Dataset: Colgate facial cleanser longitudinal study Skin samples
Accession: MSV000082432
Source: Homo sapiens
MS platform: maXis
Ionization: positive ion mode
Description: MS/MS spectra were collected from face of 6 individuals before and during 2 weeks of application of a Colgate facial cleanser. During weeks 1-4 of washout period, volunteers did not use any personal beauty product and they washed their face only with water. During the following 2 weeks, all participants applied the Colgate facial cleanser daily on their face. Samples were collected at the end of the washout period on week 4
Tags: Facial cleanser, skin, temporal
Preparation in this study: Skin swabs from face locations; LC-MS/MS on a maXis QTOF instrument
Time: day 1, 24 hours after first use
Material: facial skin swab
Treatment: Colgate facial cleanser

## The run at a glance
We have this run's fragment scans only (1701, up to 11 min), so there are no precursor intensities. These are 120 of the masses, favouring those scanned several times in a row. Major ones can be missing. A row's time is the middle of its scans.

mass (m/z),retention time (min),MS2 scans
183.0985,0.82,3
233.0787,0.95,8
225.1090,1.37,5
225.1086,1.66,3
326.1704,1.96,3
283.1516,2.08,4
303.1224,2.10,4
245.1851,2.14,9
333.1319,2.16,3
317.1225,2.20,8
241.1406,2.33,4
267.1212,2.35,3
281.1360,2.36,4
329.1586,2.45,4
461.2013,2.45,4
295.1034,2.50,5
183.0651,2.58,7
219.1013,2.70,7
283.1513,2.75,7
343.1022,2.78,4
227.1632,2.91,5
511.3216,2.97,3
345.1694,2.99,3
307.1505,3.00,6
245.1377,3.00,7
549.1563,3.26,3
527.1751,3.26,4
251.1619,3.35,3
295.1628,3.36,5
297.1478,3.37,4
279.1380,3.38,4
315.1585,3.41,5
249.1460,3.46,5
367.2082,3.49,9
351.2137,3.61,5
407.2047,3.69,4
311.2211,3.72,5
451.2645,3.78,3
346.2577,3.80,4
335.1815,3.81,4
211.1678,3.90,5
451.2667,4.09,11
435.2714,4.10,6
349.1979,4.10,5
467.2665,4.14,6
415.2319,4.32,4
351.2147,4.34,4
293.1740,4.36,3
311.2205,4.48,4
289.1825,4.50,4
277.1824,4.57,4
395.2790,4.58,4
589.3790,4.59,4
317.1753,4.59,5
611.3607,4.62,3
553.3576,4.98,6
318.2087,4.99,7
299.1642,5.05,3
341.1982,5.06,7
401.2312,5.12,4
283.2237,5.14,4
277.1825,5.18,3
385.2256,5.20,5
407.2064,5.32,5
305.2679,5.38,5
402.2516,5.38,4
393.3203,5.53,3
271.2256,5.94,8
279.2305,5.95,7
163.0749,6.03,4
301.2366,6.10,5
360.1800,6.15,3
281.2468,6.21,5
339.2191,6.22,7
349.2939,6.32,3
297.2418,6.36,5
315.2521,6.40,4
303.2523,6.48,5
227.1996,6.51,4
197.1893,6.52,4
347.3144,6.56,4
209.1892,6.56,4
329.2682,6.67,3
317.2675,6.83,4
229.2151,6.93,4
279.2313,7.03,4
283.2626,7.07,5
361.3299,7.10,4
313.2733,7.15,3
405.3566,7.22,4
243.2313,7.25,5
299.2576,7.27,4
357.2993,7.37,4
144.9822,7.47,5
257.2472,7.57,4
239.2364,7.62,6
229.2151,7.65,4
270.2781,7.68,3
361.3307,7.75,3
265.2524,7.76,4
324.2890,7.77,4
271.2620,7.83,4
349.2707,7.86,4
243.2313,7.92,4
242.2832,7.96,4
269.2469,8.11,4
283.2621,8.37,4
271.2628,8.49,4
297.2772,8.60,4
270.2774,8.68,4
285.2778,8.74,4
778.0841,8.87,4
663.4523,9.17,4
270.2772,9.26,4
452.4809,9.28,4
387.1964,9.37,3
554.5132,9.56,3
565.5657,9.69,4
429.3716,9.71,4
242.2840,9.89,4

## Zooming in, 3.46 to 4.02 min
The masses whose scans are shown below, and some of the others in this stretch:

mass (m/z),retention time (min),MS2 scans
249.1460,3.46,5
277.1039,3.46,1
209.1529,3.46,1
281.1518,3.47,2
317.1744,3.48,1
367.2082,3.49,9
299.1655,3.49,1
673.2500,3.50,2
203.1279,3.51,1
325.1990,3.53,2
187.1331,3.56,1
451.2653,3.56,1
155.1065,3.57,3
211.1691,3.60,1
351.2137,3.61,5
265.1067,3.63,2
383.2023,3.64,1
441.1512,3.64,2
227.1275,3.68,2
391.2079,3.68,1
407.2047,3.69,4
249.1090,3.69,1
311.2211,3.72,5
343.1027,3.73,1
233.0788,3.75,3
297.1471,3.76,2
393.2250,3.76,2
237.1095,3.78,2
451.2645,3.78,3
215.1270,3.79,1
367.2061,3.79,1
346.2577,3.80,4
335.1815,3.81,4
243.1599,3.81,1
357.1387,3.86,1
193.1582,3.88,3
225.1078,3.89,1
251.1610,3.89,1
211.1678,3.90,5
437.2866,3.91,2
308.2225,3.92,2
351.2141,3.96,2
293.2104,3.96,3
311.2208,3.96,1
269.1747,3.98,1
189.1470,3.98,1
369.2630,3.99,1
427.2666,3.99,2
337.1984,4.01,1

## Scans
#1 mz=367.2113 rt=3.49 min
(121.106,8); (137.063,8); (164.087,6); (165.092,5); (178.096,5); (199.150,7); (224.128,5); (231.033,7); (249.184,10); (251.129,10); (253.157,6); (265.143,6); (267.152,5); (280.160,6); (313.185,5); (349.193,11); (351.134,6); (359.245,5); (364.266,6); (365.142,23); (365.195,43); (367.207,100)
Ion formula probably C18H32NaO6+. A better scan would help confirm this.

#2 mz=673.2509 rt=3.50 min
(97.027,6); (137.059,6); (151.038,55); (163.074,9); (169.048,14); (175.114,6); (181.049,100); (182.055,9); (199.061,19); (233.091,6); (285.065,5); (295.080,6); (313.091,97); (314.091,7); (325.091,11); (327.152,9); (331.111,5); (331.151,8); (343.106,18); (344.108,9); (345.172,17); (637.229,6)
Ion C34H41O14+, likely [M+H]+ of C34H40O14; structure open. Confidence 0.96. Class: Tannins.
Candidates for C34H40O14 [M+H]+, with the chance of each:
- COc1cc(C(=O)OCC2OC(OCC3c4cc(CCCO)cc(OC)c4OC3c3ccc(O)c(OC)c3)C(O)C(O)C2O)ccc1O (in silico), p=10%
- COc1cc(OC2OC(COC(=O)c3ccc(O)c(OC)c3)C(O)C(O)C2O)cc(C2Oc3c(OC)cc(CCCO)cc3C2CO)c1, p=6%
- Saccharumoside A, COc1cc(C(=O)OCC2OC(Oc3ccc(C4Oc5c(OC)cc(CCCO)cc5C4CO)cc3OC)C(O)C(O)C2O)ccc1O, p=3%
- none of these, p=81%
Assigned peaks:
- 637.229 C34H37O12+
- 345.172 C13H29O10+
- 331.151 C19H23O5+
- 331.111 C25H15O+
- 325.091 C15H17O8+
- 313.091 C14H17O8+
- 295.080 C14H15O7+
- 181.049 C9H9O4+
- 169.048 C8H9O4+
- 163.074 C10H11O2+
- 151.038 C8H7O3+
- 137.059 C8H9O2+
- 97.027 C5H5O2+

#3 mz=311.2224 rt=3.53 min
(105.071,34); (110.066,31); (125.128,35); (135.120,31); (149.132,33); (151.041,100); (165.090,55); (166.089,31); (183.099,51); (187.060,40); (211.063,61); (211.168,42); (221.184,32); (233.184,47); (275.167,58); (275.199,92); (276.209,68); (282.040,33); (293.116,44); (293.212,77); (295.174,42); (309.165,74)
Ion formula probably C18H31O4+. Much of the strong signal is not assigned to this ion.

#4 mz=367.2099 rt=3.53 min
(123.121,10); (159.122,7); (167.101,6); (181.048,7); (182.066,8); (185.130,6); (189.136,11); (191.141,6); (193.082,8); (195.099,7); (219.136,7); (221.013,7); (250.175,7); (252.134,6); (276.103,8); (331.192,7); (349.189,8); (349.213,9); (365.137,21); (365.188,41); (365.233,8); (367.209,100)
Ion formula probably C20H31O6+. A better scan would help confirm this.

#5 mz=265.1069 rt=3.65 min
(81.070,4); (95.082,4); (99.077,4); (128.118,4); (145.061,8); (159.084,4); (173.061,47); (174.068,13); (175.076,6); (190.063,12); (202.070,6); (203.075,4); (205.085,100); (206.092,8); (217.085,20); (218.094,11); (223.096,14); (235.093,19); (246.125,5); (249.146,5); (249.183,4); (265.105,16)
Ion formula C14H17O5+; adduct and structure open. Confidence 1.00.
Assigned peaks:
- 265.105 C14H17O5+ precursor
- 223.096 C12H15O4+
- 217.085 C13H13O3+
- 205.085 C12H13O3+
- 81.070 C6H9+

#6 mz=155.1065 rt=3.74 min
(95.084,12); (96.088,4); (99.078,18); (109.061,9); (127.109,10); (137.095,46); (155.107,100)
Ion C9H15O2+, likely [M+H]+ of C9H14O2; structure open. Confidence 0.90.
Assigned peaks:
- 155.107 C9H15O2+ precursor
- 137.095 C9H13O+
- 95.084 C7H11+

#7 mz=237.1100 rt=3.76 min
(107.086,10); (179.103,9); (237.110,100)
Ion formula C11H18NaO4+; adduct and structure open. This ion alone may not settle the call. Confidence 0.90.
Assigned peaks:
- 237.110 C11H18NaO4+ precursor
- 179.103 C9H16NaO2+
- 107.086 C8H11+

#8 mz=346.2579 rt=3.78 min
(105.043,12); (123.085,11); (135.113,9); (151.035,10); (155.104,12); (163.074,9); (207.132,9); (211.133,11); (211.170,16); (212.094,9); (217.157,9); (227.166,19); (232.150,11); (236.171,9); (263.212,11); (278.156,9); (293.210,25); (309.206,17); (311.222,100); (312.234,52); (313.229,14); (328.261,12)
Ion formula probably C18H36NO5+. Confidence 0.63.
Assigned peaks:
- 311.222 C18H31O4+
- 293.210 C18H29O3+
- 217.157 C15H21O+
- 211.170 C13H23O2+
- 163.074 C10H11O2+

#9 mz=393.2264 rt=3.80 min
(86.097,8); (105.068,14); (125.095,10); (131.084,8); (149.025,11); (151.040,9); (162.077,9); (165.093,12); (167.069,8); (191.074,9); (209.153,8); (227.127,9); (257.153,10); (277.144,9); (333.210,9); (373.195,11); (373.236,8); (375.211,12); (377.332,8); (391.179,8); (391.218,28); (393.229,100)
Fragments with one fitting formula: 86.097 C5H12N+. Possible markers: 86.097 (leucine or isoleucine immonium).

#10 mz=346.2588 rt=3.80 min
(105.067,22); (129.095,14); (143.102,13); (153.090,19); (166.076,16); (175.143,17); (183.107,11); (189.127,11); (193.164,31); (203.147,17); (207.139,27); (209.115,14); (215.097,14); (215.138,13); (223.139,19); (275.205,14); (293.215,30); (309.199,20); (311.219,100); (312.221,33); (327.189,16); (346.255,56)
Ion formula C18H36NO5+; adduct and structure open. A better scan would help confirm this. Much of the strong signal is not assigned to this ion.

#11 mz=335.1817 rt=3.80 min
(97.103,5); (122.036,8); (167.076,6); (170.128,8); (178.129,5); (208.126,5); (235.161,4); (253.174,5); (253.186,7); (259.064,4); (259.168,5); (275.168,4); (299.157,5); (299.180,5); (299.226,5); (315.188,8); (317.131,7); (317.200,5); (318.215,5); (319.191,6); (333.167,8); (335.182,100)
Ion formula probably C17H28NaO5+. A better scan would help confirm this.

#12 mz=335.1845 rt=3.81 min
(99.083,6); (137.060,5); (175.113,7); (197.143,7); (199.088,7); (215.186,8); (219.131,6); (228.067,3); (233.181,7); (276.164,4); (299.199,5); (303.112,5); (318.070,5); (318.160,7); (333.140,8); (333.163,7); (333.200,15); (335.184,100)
Ion formula probably C17H28NaO5+. A better scan would help confirm this.

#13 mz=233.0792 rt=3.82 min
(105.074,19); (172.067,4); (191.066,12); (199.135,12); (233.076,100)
Ion formula probably C11H14NaO4+. A better scan would help confirm this.

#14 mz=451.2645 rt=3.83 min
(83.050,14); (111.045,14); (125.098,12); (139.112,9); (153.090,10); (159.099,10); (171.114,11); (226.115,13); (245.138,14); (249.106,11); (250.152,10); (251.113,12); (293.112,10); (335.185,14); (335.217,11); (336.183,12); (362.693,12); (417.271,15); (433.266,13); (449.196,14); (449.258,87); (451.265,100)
Fragments with one fitting formula: 139.112 C9H15O+, 111.045 C6H7O2+, 83.050 C5H7O+.

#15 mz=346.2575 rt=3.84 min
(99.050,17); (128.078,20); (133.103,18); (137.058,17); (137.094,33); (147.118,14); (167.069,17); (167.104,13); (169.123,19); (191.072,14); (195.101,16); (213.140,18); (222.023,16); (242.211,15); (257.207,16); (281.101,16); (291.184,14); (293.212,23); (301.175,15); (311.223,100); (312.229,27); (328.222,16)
Ion formula probably C18H36NO5+. Much of the strong signal is not assigned to this ion.

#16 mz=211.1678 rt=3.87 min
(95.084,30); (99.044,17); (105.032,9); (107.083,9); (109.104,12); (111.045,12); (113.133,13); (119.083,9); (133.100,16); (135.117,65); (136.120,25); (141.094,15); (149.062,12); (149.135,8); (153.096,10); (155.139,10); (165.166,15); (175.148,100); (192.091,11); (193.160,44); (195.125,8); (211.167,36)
Ion formula probably C13H23O2+. Confidence 0.87.
Assigned peaks:
- 211.167 C13H23O2+ precursor
- 193.160 C13H21O+
- 175.148 C13H19+
- 135.117 C10H15+
- 133.100 C10H13+
- 113.133 C8H17+
- 111.045 C6H7O2+
- 99.044 C5H7O2+

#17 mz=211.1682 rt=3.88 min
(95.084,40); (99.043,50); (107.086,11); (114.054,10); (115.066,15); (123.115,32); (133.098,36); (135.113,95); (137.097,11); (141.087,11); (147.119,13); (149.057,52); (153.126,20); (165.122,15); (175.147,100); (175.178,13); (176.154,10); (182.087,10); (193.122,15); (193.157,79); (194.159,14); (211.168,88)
Ion formula C13H23O2+; adduct and structure open. A better scan would help confirm this.

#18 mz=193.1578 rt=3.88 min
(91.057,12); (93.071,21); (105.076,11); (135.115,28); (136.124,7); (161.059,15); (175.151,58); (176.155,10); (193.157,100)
Ion formula C13H21O+; adduct and structure open. A better scan would help confirm this.

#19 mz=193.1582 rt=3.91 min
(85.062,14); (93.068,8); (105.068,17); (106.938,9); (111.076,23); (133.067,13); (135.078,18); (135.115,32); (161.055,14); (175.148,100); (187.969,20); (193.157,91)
Ion C13H21O+, likely [M+H]+ of C13H20O; structure open. Confidence 0.95.
Candidates for C13H20O [M+H]+, with the chance of each:
- Cycloionone, CC1=CC=C2C(C)(C)CCCC2(C)O1, p=19%
- C=C1CCC2(CCC3CCCCC32)O1, p=5%
- 1-(2-adamantyl)cyclopropan-1-ol, OC1(C2C3CC4CC(C3)CC2C4)CC1, p=3%
- none of these, p=73%
Assigned peaks:
- 193.157 C13H21O+ precursor
- 175.148 C13H19+
- 135.115 C10H15+

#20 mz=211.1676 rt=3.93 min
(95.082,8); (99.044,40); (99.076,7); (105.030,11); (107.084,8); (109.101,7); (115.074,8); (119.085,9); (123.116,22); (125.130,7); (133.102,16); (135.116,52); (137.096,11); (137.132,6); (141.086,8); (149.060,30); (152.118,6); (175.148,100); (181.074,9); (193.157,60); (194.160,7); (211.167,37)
Ion C13H23O2+, likely [M+H]+ of C13H22O2; structure open. Confidence 0.91.
Assigned peaks:
- 211.167 C13H23O2+ precursor
- 193.157 C13H21O+
- 175.148 C13H19+
- 137.132 C10H17+
- 137.096 C9H13O+
- 135.116 C10H15+
- 123.116 C9H15+
- 115.074 C6H11O2+
- 109.101 C8H13+
- 107.084 C8H11+
- 99.044 C5H7O2+

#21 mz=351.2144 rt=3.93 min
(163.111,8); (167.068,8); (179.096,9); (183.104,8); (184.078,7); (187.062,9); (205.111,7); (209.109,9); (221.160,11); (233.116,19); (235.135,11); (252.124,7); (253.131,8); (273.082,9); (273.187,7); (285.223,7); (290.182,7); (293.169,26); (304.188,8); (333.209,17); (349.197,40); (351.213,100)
Ion formula C20H31O5+; adduct and structure open. A better scan would help confirm this.

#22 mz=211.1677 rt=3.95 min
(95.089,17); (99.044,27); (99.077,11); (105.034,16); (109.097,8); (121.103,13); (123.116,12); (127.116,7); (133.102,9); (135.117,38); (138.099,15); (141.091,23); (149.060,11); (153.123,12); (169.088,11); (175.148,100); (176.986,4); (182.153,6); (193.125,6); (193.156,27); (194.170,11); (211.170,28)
Ion C13H23O2+, likely [M+H]+ of C13H22O2; structure open. A better scan would help confirm this. Confidence 0.91.
Assigned peaks:
- 211.170 C13H23O2+ precursor
- 175.148 C13H19+
- 141.091 C8H13O2+
- 135.117 C10H15+
- 133.102 C10H13+
- 123.116 C9H15+
- 99.044 C5H7O2+

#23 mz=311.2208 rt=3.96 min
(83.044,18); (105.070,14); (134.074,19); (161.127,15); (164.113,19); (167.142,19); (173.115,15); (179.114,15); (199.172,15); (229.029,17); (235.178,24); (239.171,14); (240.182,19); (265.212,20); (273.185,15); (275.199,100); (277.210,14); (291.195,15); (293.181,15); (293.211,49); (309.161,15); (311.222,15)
Ion C18H31O4+, likely [M+H]+ of C18H30O4; structure open.

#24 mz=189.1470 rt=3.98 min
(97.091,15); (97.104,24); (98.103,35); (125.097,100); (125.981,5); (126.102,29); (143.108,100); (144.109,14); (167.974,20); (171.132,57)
Ion formula probably C10H21O3+. A better scan would help confirm this. Much of the strong signal is not assigned to this ion.

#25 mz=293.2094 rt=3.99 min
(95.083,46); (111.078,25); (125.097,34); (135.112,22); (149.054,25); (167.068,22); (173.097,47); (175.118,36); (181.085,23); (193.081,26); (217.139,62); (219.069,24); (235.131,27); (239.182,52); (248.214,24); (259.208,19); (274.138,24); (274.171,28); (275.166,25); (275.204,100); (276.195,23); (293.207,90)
Comes out with scan 23, and together they fit one molecule, C18H30O4, as [M+H]+ there and [M+H-H2O]+ here. Without that clue: Fragments with one fitting formula: 125.097 C8H13O+.

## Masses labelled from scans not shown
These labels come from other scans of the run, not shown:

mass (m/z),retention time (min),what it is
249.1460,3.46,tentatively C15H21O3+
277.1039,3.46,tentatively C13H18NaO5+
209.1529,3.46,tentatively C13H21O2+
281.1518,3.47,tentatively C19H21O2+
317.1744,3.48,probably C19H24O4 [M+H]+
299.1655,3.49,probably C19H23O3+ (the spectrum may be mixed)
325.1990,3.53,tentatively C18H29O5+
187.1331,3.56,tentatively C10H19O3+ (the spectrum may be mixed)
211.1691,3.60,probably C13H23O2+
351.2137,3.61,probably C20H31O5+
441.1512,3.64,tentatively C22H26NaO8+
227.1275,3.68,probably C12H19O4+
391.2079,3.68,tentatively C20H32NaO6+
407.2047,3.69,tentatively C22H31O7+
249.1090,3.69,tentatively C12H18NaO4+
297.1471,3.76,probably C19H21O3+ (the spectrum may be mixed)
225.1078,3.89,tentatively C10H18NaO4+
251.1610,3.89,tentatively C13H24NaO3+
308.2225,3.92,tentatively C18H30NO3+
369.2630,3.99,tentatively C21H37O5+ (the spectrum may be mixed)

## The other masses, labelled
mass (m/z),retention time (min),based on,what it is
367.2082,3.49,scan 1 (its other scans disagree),tentatively C18H32NaO6+
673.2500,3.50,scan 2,probably C34H40O14 [M+H]+
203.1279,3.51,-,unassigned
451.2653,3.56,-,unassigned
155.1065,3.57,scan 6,probably C9H14O2 [M+H]+
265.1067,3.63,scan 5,C14H17O5+
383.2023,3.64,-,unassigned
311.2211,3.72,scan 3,tentatively C18H31O4+ (the spectrum may be mixed)
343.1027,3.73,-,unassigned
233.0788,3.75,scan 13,tentatively C11H14NaO4+
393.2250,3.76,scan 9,unassigned
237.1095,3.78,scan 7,probably C11H18NaO4+
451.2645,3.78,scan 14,unassigned
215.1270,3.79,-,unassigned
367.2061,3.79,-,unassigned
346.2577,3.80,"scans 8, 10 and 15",tentatively C18H36NO5+
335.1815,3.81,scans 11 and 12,tentatively C17H28NaO5+
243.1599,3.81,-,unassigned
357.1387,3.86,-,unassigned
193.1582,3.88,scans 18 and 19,probably C13H20O [M+H]+
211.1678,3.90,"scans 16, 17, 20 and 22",probably C13H22O2 [M+H]+
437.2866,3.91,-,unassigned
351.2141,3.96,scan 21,probably C20H31O5+
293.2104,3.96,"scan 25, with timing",probably [M+H-H2O]+ of the molecule that gives 311.2208 (C18H30O4)
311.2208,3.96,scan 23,probably C18H30O4 [M+H]+
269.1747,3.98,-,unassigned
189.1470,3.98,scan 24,tentatively C10H21O3+ (the spectrum may be mixed)
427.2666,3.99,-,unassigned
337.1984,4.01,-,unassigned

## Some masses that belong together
- At 3.96 min, 2 masses probably come from one molecule, C18H30O4: 311.2208 [M+H]+ and 293.2104 [M+H-H2O]+.